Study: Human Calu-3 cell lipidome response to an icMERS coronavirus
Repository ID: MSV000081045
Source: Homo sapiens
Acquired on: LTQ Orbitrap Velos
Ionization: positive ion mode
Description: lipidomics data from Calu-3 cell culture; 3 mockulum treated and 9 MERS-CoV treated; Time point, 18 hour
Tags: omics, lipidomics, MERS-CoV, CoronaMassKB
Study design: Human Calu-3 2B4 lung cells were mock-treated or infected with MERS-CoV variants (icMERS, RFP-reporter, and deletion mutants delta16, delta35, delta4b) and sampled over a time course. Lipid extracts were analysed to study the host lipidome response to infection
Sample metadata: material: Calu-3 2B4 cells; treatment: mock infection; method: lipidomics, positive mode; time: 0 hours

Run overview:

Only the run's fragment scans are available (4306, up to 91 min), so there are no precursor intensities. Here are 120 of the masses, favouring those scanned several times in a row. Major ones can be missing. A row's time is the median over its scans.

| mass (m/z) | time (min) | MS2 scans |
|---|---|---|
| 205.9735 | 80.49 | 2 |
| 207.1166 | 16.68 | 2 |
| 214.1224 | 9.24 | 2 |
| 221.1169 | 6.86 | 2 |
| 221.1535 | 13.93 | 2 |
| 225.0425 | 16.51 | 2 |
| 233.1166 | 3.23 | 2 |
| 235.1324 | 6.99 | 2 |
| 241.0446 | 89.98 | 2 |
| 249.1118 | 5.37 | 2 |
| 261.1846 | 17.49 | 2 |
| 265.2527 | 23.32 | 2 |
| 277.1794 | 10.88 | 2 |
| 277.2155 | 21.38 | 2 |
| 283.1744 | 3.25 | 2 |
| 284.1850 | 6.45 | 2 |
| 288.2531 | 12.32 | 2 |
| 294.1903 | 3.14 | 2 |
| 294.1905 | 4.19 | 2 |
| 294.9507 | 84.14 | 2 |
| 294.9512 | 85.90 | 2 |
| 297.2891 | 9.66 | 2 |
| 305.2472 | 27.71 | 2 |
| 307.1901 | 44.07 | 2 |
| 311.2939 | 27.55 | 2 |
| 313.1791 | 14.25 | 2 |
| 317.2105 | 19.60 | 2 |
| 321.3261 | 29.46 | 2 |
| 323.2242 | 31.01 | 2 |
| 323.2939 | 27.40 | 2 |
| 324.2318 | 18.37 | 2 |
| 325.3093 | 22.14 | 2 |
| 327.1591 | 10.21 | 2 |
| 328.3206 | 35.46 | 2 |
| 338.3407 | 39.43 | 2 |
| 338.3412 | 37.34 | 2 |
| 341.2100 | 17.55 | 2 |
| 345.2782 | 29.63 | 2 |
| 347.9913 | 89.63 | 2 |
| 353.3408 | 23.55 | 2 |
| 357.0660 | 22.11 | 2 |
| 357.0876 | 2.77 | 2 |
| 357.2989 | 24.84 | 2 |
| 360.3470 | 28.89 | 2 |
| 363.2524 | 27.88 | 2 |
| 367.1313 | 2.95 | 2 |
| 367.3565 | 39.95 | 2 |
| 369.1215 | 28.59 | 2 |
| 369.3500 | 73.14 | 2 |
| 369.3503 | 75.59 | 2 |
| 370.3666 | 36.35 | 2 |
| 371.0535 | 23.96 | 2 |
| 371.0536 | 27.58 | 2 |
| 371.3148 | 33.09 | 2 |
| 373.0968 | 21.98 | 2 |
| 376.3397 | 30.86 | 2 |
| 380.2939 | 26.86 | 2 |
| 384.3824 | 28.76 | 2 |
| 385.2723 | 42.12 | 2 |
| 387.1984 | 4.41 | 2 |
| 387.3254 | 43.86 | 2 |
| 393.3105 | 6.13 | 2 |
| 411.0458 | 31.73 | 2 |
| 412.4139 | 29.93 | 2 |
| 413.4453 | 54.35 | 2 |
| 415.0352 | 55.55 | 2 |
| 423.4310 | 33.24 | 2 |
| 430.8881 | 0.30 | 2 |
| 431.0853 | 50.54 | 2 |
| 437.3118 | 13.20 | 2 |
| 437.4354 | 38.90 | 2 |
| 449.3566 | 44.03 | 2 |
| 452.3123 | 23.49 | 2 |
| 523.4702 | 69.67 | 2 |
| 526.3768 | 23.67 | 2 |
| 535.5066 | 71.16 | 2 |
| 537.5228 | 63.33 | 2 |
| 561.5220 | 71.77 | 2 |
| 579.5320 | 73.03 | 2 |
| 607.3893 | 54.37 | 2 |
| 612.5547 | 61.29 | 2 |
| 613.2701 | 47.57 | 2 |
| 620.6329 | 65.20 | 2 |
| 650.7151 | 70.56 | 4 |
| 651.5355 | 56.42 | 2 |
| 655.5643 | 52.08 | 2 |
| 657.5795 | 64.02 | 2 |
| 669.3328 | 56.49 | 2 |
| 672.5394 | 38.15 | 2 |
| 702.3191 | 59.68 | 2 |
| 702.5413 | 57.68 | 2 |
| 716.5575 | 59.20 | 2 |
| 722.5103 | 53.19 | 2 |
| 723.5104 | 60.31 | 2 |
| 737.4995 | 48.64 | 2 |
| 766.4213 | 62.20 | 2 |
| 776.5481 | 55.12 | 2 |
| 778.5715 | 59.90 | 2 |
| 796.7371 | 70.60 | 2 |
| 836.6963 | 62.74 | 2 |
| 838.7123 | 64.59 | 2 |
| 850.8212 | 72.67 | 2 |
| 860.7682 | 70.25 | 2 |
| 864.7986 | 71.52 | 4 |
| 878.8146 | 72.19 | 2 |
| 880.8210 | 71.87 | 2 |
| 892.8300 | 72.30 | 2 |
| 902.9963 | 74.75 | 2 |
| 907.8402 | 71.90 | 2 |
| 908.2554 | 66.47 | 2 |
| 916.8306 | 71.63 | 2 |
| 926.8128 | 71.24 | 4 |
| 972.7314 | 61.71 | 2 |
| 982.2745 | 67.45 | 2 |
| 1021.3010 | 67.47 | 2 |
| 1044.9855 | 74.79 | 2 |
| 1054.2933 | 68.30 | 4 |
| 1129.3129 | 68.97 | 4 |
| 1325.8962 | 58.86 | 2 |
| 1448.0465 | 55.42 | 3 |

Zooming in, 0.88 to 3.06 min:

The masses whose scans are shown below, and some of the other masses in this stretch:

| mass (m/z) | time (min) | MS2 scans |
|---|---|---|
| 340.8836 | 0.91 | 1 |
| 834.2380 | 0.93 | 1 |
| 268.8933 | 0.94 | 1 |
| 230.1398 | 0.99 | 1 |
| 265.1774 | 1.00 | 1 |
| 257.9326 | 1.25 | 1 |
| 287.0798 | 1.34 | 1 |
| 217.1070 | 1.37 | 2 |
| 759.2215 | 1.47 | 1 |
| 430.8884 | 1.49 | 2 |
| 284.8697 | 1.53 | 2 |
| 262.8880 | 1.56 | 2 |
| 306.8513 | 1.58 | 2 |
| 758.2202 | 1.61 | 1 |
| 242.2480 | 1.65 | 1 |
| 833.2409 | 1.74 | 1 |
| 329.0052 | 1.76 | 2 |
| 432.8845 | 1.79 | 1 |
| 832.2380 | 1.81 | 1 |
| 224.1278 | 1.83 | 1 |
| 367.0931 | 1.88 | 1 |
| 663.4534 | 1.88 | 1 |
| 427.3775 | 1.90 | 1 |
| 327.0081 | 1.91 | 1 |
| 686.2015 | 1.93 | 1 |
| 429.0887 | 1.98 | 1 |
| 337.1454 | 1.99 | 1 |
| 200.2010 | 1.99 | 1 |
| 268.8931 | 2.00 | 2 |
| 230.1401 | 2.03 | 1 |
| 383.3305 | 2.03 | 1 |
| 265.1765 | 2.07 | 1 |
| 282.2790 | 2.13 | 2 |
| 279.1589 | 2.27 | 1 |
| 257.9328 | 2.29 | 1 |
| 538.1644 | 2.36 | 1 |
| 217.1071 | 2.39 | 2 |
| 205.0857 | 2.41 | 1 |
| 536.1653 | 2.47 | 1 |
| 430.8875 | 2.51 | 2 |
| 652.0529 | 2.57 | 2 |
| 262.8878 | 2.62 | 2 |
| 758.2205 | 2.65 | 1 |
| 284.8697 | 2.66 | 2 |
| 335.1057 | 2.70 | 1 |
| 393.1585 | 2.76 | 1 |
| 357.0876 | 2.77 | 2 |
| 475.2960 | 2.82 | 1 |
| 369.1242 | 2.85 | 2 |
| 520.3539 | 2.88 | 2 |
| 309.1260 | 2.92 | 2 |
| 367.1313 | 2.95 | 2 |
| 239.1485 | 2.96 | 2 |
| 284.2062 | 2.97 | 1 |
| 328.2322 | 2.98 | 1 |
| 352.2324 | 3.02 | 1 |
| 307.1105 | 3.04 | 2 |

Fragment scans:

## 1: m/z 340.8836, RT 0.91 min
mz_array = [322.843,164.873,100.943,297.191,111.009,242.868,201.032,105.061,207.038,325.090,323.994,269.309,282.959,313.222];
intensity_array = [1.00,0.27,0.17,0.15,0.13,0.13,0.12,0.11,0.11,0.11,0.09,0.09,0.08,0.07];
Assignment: Best ion formula, uncertain: C11H4Cl2KO4S+.

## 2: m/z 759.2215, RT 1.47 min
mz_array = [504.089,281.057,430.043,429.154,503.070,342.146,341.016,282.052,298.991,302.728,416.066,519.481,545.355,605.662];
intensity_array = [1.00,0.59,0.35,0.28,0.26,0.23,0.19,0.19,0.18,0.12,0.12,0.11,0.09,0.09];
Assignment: Unassigned.

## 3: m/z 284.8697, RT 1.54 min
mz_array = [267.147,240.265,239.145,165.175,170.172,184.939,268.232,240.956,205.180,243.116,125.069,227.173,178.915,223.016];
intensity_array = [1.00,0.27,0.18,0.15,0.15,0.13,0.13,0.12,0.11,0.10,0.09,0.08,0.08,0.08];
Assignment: Likely inorganic or metal-containing ion. A better scan would help confirm this. (p = 0.78)

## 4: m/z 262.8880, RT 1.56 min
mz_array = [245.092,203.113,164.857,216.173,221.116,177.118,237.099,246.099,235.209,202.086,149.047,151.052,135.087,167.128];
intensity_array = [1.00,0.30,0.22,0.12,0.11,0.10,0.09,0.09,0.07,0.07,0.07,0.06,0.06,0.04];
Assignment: Likely inorganic or metal-containing ion. A better scan would help confirm this. (p = 0.78)

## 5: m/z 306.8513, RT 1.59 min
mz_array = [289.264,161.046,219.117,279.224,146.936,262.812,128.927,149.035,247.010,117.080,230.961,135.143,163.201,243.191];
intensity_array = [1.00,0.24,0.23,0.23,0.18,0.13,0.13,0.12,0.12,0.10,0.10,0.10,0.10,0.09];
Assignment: Likely inorganic or metal-containing ion. A better scan would help confirm this. (p = 0.78)

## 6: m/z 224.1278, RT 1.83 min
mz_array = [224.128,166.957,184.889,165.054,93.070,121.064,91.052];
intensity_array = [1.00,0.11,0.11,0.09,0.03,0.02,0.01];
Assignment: Best ion formula, uncertain: C12H18NO3+. A better scan would help confirm this.

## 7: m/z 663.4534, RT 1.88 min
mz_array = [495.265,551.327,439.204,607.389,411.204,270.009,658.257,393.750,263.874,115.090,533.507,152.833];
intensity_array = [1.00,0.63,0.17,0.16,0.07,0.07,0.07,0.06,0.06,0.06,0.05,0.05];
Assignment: Likely Tris(2,4-di-tert-butylphenyl)phosphate, CC(C)(C)c1ccc(OP(=O)(Oc2ccc(C(C)(C)C)cc2C(C)(C)C)Oc2ccc(C(C)(C)C)cc2C(C)(C)C)c(C(C)(C)C)c1 or a close isomer (C42H63O4P, [M+H]+). (p = 0.74). Class: Organic phosphoric acids and derivatives.
Structure candidates for C42H63O4P [M+H]+, most likely first: Tris(2,4-di-tert-butylphenyl)phosphate, CC(C)(C)c1ccc(OP(=O)(Oc2ccc(C(C)(C)C)cc2C(C)(C)C)Oc2ccc(C(C)(C)C)cc2C(C)(C)C)c(C(C)(C)C)c1, p=0.39 | tris(3,5-ditert-butylphenyl) phosphate, CC(C)(C)c1cc(OP(=O)(Oc2cc(C(C)(C)C)cc(C(C)(C)C)c2)Oc2cc(C(C)(C)C)cc(C(C)(C)C)c2)cc(C(C)(C)C)c1, p=0.04 | something else, p=0.57
Peaks: 439.204 C26H32O4P+ | 495.265 C30H40O4P+ loss of C12H24 | 551.327 C34H48O4P+ loss of C8H16 | 607.389 C38H56O4P+ loss of C4H8

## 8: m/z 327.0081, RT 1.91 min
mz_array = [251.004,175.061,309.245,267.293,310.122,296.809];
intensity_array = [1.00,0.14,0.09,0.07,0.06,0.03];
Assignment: Best ion formula, uncertain: C9H19Cl3O4P+. A better scan would help confirm this. Some main peaks are unassigned, so the spectrum may be mixed.

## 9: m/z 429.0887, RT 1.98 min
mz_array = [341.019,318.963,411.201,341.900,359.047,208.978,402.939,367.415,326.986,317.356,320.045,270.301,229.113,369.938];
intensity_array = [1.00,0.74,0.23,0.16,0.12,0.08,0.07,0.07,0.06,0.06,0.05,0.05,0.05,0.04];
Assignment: Likely siloxane background ion. A better scan would help confirm this. (p = 0.93)

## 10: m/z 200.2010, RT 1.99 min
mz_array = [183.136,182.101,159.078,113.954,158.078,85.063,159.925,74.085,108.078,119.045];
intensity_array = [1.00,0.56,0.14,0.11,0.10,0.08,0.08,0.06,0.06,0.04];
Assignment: Ion formula C12H26NO+; adduct and structure open. A better scan would help confirm this. Some main peaks are unassigned, so the spectrum may be mixed.

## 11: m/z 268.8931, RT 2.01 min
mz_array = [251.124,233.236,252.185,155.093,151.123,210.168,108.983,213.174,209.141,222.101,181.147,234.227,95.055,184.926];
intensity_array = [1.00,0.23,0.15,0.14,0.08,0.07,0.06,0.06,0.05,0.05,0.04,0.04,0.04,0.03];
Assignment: Likely inorganic or metal-containing ion. A better scan would help confirm this. (p = 0.77)

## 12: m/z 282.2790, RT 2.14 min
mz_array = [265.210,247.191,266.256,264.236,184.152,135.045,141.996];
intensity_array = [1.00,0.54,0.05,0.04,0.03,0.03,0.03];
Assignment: Best ion formula, uncertain: C18H36NO+. Some main peaks are unassigned, so the spectrum may be mixed.

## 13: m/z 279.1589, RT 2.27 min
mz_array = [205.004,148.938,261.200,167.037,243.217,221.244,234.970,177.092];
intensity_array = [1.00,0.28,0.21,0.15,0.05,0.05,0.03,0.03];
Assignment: Best ion formula, uncertain: C16H23O4+. A better scan would help confirm this. Some main peaks are unassigned, so the spectrum may be mixed.

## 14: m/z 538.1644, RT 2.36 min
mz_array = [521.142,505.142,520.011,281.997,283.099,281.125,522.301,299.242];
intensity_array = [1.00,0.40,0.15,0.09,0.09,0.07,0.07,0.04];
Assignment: Tentative formulas, best first: C23H28N3O12+ 0.55.

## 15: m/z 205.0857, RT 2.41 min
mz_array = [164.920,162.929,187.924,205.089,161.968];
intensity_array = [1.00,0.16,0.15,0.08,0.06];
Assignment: Likely inorganic or metal-containing ion. (p = 0.80)

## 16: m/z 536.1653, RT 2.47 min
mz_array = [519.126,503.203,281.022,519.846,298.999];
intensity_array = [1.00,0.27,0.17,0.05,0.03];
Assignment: Likely siloxane background ion. A better scan would help confirm this. (p = 0.93)

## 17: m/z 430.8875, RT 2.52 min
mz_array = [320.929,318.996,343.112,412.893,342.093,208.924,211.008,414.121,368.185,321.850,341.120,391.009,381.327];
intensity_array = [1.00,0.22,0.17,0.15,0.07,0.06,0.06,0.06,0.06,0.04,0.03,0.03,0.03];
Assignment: Likely inorganic or metal-containing ion. A better scan would help confirm this. (p = 0.78)

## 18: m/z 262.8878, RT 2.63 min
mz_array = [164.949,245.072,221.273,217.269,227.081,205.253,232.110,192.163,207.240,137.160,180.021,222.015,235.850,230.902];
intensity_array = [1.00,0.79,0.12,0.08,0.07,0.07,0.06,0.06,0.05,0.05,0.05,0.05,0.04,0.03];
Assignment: Likely inorganic or metal-containing ion. A better scan would help confirm this. (p = 0.78)

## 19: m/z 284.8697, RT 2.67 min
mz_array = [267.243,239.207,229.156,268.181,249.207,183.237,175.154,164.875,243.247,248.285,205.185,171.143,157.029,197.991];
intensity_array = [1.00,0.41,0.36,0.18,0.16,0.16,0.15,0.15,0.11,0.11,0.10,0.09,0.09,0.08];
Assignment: Likely inorganic or metal-containing ion. A better scan would help confirm this. (p = 0.78)

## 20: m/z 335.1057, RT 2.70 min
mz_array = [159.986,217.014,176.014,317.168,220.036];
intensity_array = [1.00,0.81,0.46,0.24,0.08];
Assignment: Best ion formula, uncertain: C16H19N2O4S+. A better scan would help confirm this.

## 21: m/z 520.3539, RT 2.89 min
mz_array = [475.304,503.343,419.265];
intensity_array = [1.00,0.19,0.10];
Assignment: Best ion formula, uncertain: C30H51NO4P+. A better scan would help confirm this. Some main peaks are unassigned, so the spectrum may be mixed.

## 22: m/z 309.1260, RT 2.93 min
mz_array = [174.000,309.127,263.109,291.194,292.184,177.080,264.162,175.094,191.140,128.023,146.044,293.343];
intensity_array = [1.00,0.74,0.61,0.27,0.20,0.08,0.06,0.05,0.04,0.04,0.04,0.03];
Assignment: Ion formula C15H21N2O3S+; adduct and structure open. A better scan would help confirm this. Some main peaks are unassigned, so the spectrum may be mixed.

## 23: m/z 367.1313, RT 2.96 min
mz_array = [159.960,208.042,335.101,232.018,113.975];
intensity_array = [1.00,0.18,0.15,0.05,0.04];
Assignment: Ion formula C17H23N2O5S+; adduct and structure open. A better scan would help confirm this. Some main peaks are unassigned, so the spectrum may be mixed.

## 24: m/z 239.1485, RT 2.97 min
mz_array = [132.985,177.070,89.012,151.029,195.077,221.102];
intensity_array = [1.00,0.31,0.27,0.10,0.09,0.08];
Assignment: Ion formula C10H23O6+; adduct and structure open. A better scan would help confirm this. Some main peaks are unassigned, so the spectrum may be mixed.

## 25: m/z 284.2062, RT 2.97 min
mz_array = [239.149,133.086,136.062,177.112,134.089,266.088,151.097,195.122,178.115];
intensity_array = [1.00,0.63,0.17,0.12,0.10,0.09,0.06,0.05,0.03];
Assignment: Best ion formula, uncertain: C12H30NO6+. (p = 0.68).
Structure candidates for C12H26O6 [M+NH4]+, most likely first: 3,6,9,12,15-Pentaoxaheptadecan-1-ol, CCOCCOCCOCCOCCOCCO, p=0.11 | something else, p=0.89
Peaks: 133.086 C6H13O3+ | 151.097 C6H15O4+ loss of C6H15NO2 | 195.122 C8H19O5+ loss of C4H11NO | 239.149 C10H23O6+ loss of C2H7N

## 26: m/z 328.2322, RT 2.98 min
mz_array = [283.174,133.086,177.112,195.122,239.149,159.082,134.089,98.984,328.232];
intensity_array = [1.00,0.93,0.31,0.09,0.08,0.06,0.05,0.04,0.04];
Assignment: Ion C14H34NO7+, likely [M+NH4]+ of C14H30O7; structure open. (p = 0.81). Class: Organooxygen compounds.
Structure candidates for C14H30O7 [M+NH4]+, most likely first: CCOCCOCCOCCOCCOCCOCCO, p=0.47 | something else, p=0.53
Peaks: 133.086 C6H13O3+ | 177.112 C8H17O4+ | 195.122 C8H19O5+ loss of C6H15NO2 | 239.149 C10H23O6+ loss of C4H11NO | 283.174 C12H27O7+ loss of C2H7N | 328.232 precursor

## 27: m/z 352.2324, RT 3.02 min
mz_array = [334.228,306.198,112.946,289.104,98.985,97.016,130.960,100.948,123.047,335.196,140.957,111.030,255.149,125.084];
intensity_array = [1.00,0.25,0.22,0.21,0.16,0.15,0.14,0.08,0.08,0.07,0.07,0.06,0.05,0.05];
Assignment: Ion formula C16H34NO7+; adduct and structure open. A better scan would help confirm this. Some main peaks are unassigned, so the spectrum may be mixed.

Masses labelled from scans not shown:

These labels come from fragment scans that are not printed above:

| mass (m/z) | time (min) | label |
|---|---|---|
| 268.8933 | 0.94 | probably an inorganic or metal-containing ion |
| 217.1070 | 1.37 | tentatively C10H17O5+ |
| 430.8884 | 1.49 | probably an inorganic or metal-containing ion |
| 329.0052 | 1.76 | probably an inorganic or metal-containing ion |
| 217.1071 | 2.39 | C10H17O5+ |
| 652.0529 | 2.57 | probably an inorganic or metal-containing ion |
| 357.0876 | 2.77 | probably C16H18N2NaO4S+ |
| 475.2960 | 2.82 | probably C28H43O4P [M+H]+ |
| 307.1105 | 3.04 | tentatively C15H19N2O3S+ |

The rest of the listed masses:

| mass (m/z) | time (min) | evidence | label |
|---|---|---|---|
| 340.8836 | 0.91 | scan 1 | tentatively C11H4Cl2KO4S+ |
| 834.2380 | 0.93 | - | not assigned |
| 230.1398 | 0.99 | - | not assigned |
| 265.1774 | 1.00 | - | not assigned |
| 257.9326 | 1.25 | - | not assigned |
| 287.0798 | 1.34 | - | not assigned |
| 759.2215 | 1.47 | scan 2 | not assigned |
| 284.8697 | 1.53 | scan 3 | probably an inorganic or metal-containing ion |
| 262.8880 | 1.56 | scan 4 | probably an inorganic or metal-containing ion |
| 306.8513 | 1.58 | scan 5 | probably an inorganic or metal-containing ion |
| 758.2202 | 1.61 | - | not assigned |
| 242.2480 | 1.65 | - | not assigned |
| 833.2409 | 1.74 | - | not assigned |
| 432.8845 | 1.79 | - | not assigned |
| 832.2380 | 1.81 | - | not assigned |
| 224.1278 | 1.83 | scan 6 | tentatively C12H18NO3+ |
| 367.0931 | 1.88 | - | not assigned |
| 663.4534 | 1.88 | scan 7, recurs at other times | likely Tris(2,4-di-tert-butylphenyl)phosphate or an isomer, C42H63O4P [M+H]+, usually a lab contaminant (perhaps background, or a peak's tail) |
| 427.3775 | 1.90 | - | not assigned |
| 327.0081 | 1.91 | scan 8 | tentatively C9H19Cl3O4P+ (the spectrum may be mixed) |
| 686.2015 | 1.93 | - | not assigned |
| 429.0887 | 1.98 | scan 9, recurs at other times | probably a siloxane background ion (perhaps background, or a peak's tail) |
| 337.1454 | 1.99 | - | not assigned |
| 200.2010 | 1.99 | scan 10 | probably C12H26NO+ (the spectrum may be mixed) |
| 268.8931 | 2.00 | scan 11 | probably an inorganic or metal-containing ion |
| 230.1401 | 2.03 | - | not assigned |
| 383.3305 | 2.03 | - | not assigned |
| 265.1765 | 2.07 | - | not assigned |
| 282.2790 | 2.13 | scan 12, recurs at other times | tentatively C18H36NO+ (the spectrum may be mixed) (perhaps background, or a peak's tail) |
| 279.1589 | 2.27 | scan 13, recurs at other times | tentatively C16H23O4+ (the spectrum may be mixed) (perhaps background, or a peak's tail) |
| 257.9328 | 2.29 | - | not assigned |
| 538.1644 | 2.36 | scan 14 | not assigned |
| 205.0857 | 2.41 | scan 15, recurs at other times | probably an inorganic or metal-containing ion (perhaps background, or a peak's tail) |
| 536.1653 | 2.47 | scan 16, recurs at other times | probably a siloxane background ion (perhaps background, or a peak's tail) |
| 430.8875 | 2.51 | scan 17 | probably an inorganic or metal-containing ion |
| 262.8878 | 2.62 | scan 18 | probably an inorganic or metal-containing ion |
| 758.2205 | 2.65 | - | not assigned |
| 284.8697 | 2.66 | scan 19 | probably an inorganic or metal-containing ion |
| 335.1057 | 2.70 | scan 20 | tentatively C16H19N2O4S+ |
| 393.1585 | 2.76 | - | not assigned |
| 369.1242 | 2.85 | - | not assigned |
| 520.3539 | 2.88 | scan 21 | tentatively C30H51NO4P+ (the spectrum may be mixed) |
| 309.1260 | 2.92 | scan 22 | probably C15H21N2O3S+ (the spectrum may be mixed) |
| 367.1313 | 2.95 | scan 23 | probably C17H23N2O5S+ (the spectrum may be mixed) |
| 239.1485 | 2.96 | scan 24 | probably C10H23O6+ (the spectrum may be mixed) |
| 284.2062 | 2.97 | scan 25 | tentatively C12H30NO6+ |
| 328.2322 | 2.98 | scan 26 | probably C14H30O7 [M+NH4]+ |
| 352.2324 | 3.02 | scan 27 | probably C16H34NO7+ (the spectrum may be mixed) |